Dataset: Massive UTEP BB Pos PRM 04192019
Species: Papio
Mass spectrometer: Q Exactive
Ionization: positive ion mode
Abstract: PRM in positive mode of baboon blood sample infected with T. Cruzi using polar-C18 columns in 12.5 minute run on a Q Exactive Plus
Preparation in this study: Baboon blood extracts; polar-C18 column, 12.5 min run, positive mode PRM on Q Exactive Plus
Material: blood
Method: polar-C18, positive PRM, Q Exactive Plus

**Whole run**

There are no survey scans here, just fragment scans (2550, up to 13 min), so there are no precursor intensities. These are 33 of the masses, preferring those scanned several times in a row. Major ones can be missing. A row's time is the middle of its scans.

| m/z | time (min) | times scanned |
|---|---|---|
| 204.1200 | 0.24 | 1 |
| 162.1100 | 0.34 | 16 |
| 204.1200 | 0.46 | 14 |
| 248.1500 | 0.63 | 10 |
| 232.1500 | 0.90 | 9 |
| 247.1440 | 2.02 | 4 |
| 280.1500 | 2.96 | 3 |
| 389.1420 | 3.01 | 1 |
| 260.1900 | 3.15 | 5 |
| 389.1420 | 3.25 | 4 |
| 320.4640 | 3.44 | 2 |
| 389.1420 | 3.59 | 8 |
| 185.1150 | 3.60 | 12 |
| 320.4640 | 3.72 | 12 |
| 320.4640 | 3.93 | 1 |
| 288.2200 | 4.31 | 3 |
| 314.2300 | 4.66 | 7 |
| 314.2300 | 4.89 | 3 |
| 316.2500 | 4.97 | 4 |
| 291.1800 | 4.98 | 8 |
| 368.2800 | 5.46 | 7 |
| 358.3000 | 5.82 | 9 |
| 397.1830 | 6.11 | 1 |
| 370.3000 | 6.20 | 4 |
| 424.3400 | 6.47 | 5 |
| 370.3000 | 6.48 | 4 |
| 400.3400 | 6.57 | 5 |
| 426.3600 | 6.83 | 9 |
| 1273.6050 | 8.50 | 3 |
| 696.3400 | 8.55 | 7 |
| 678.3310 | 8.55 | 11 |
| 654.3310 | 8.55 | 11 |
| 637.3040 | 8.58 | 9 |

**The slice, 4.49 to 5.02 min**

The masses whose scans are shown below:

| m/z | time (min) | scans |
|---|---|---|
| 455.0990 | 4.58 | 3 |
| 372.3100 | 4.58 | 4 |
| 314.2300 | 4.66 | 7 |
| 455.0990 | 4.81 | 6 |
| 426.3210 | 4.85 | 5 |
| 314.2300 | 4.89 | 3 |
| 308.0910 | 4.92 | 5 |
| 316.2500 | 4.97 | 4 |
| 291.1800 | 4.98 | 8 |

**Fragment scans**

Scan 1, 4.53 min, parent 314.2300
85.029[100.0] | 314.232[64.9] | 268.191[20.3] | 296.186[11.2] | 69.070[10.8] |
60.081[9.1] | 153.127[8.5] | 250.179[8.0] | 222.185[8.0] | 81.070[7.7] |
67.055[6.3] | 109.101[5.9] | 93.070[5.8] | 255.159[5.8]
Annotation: Ion formula probably C17H32NO4+. Estimated probability 0.76.
Fragment ions:
60.081 = C3H10N+
67.055 = C5H7+
69.070 = C5H9+
81.070 = C6H9+
85.029 = C4H5O2+
93.070 = C7H9+
109.101 = C8H13+
153.127 = C10H17O+ loss of C7H15NO3
222.185 = C14H24NO+ loss of C3H8O3
250.179 = C15H24NO2+
255.159 = C14H23O4+ loss of C3H9N
268.191 = C15H26NO3+ loss of C2H6O
314.232 = C17H32NO4+ (precursor)

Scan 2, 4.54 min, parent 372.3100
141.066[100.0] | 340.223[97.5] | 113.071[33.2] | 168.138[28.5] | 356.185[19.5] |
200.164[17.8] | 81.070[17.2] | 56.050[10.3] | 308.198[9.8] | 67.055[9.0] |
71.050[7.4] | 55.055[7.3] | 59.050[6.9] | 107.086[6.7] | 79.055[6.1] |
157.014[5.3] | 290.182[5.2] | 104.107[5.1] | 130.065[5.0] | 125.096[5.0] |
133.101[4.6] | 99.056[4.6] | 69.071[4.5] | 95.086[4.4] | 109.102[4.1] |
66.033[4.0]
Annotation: Ion formula probably C21H42NO4+. A better scan would help confirm this.

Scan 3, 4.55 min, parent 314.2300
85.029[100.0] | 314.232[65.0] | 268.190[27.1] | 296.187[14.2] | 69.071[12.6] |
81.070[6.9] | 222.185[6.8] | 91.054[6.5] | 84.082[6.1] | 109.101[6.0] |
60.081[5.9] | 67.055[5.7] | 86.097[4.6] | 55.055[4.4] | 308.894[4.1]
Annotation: Ion formula probably C17H32NO4+. Estimated probability 0.76.
Fragment ions:
55.055 = C4H7+
60.081 = C3H10N+
67.055 = C5H7+
69.071 = C5H9+
81.070 = C6H9+
84.082 = C5H10N+
85.029 = C4H5O2+
86.097 = C5H12N+
91.054 = C7H7+
109.101 = C8H13+
222.185 = C14H24NO+ loss of C3H8O3
268.190 = C15H26NO3+ loss of C2H6O
314.232 = C17H32NO4+ (precursor)

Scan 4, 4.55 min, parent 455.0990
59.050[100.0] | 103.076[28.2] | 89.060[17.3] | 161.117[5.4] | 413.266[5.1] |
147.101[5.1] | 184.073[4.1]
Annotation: By mass alone: 89.060 C4H9O2+, 59.050 C3H7O+. Commonly read as 89.060 (polyethylene glycol unit), though other structures fit. No confident formula. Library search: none.

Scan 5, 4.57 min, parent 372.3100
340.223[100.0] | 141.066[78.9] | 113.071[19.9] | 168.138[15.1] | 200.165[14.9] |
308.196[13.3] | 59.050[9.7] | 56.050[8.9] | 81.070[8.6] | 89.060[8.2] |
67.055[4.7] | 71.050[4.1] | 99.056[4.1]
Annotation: Ion formula probably C21H42NO4+. A better scan would help confirm this.

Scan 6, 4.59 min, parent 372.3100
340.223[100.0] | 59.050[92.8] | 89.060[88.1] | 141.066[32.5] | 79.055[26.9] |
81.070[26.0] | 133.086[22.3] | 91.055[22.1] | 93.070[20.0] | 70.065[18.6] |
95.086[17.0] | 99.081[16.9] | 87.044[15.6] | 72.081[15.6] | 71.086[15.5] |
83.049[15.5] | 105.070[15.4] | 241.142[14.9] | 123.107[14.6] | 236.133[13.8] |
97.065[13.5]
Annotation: Ion formula probably C21H42NO4+. Estimated probability 0.64.
Fragment ions:
59.050 = C3H7O+
70.065 = C4H8N+
71.086 = C5H11+
72.081 = C4H10N+
79.055 = C6H7+
81.070 = C6H9+
83.049 = C5H7O+
87.044 = C4H7O2+
91.055 = C7H7+
93.070 = C7H9+
95.086 = C7H11+
97.065 = C6H9O+
99.081 = C6H11O+
105.070 = C8H9+

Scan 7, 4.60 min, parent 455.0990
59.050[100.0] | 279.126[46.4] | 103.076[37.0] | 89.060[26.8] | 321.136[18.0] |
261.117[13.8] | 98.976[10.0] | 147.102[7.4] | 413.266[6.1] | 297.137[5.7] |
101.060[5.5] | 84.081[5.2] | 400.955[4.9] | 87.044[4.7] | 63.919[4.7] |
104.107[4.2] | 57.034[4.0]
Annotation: By mass alone: 89.060 C4H9O2+, 84.081 C5H10N+, 59.050 C3H7O+. Commonly read as 89.060 (polyethylene glycol unit), though other structures fit. No confident formula. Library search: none.

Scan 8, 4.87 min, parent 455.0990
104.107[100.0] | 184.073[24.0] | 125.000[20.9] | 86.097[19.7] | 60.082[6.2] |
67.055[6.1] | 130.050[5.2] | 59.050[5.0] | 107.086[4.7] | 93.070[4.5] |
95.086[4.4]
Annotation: By mass alone: 104.107 C5H14NO+, 86.097 C5H12N+, 67.055 C5H7+, 60.082 C3H10N+. Commonly read as 104.107 (choline), though other structures fit. No confident formula. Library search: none.

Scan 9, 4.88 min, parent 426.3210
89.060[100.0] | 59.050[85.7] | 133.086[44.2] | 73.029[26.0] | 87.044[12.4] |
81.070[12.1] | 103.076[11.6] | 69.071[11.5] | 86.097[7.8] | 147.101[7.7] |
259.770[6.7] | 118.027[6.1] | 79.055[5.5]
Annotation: Ion formula probably C24H44NO5+. Estimated probability 0.70.
Fragment ions:
59.050 = C3H7O+
69.071 = C5H9+
73.029 = C3H5O2+
79.055 = C6H7+
81.070 = C6H9+
86.097 = C5H12N+
87.044 = C4H7O2+
103.076 = C5H11O2+
147.101 = C7H15O3+

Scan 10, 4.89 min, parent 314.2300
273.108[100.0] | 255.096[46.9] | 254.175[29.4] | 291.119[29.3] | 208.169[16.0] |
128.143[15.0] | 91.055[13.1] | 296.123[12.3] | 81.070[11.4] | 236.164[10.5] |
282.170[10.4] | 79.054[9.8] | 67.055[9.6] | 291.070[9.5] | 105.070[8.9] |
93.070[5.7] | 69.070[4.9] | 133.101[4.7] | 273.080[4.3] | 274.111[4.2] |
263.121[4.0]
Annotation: Ion formula probably C17H32NO4+. A better scan would help confirm this. Much of the strong signal is not assigned to this ion.

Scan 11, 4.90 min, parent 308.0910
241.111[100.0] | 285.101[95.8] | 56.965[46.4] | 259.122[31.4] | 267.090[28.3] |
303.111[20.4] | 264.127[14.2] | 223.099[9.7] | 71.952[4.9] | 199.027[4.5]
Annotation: Likely metal adduct ion. Estimated probability 0.63.

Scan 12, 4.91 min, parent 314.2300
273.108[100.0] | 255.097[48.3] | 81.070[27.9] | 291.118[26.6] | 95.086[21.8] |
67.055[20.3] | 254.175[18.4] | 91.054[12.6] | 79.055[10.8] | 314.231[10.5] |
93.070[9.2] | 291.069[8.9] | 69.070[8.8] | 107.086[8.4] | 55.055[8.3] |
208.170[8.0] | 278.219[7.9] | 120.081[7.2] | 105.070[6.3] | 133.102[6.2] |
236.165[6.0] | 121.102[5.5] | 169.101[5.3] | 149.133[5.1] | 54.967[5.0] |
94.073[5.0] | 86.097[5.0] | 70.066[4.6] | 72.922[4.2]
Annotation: Ion formula probably C17H32NO4+. A better scan would help confirm this. Much of the strong signal is not assigned to this ion.

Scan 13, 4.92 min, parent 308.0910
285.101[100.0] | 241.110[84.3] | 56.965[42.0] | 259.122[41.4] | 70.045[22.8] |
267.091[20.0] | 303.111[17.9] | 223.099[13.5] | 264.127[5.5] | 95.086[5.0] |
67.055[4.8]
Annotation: Likely metal adduct ion. Estimated probability 0.63.

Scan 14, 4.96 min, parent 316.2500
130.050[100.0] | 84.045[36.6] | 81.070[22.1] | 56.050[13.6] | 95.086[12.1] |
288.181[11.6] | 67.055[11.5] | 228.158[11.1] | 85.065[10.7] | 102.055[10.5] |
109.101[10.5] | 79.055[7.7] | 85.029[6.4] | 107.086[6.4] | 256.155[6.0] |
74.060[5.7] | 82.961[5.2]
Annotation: Ion formula probably C17H34NO4+. A better scan would help confirm this. Estimated probability 0.71.
Fragment ions:
56.050 = C3H6N+
67.055 = C5H7+
74.060 = C3H8NO+
79.055 = C6H7+
81.070 = C6H9+
84.045 = C4H6NO+
85.029 = C4H5O2+
85.065 = C5H9O+
95.086 = C7H11+
102.055 = C4H8NO2+
107.086 = C8H11+
109.101 = C8H13+
130.050 = C5H8NO3+ loss of C12H26O
228.158 = C12H22NO3+ loss of C5H12O

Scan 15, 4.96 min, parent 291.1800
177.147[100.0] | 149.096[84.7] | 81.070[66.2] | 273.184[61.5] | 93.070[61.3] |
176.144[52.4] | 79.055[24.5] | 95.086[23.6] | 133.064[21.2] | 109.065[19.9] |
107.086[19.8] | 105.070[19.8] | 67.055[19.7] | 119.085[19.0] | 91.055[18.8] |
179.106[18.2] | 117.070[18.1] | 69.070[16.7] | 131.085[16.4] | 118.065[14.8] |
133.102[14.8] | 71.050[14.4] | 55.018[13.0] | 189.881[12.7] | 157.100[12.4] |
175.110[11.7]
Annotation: C14H27O6+; most likely C14H26O6 as [M+H]+. No structure assigned. A better scan would help confirm this. Estimated probability 0.82.
Fragment ions:
55.018 = C3H3O+
67.055 = C5H7+
69.070 = C5H9+
71.050 = C4H7O+
79.055 = C6H7+
81.070 = C6H9+
91.055 = C7H7+
93.070 = C7H9+
95.086 = C7H11+ loss of C7H16O6
105.070 = C8H9+
107.086 = C8H11+
109.065 = C7H9O+
117.070 = C9H9+
119.085 = C9H11+
131.085 = C10H11+
133.064 = C9H9O+
133.102 = C10H13+
149.096 = C10H13O+
157.100 = C12H13+
179.106 = C11H15O2+

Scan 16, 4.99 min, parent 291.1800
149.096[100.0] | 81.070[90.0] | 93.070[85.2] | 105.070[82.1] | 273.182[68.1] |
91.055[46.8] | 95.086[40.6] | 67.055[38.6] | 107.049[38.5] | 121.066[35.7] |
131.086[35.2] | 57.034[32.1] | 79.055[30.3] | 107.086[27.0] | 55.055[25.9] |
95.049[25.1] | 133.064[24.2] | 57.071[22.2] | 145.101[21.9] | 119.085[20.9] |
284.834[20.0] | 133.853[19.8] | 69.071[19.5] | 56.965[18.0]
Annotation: Ranked ion formulas (unconfirmed): C14H27O6+, score 0.58. The first would be C14H26O6 as [M+H]+. If C14H27O6+: assigned product ions: 149.096 C10H13O+, 145.101 C11H13+, 133.064 C9H9O+, 131.086 C10H11+, 121.066 C8H9O+, 119.085 C9H11+, 107.086 C8H11+, 107.049 C7H7O+, 105.070 C8H9+, 95.086 C7H11+, 95.049 C6H7O+, 93.070 C7H9+, 91.055 C7H7+, 81.070 C6H9+, 79.055 C6H7+, 69.071 C5H9+, 67.055 C5H7+, 57.071 C4H9+, 57.034 C3H5O+, 55.055 C4H7+. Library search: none.

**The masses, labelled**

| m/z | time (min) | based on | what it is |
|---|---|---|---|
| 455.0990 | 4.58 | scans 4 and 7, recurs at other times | not assigned (perhaps background, or a peak's tail) |
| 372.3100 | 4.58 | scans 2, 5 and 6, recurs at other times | tentatively C21H42NO4+ (perhaps background, or a peak's tail) |
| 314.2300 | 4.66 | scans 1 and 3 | tentatively C17H32NO4+ |
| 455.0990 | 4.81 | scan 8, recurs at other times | not assigned (perhaps background, or a peak's tail) |
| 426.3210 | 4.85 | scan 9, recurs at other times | tentatively C24H44NO5+ (perhaps background, or a peak's tail) |
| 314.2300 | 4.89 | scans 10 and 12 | tentatively C17H32NO4+ (the spectrum may be mixed) |
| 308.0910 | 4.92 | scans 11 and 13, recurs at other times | probably a metal adduct ion (perhaps background, or a peak's tail) |
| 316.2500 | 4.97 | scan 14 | tentatively C17H34NO4+ |
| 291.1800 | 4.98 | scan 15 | probably C14H26O6 [M+H]+ |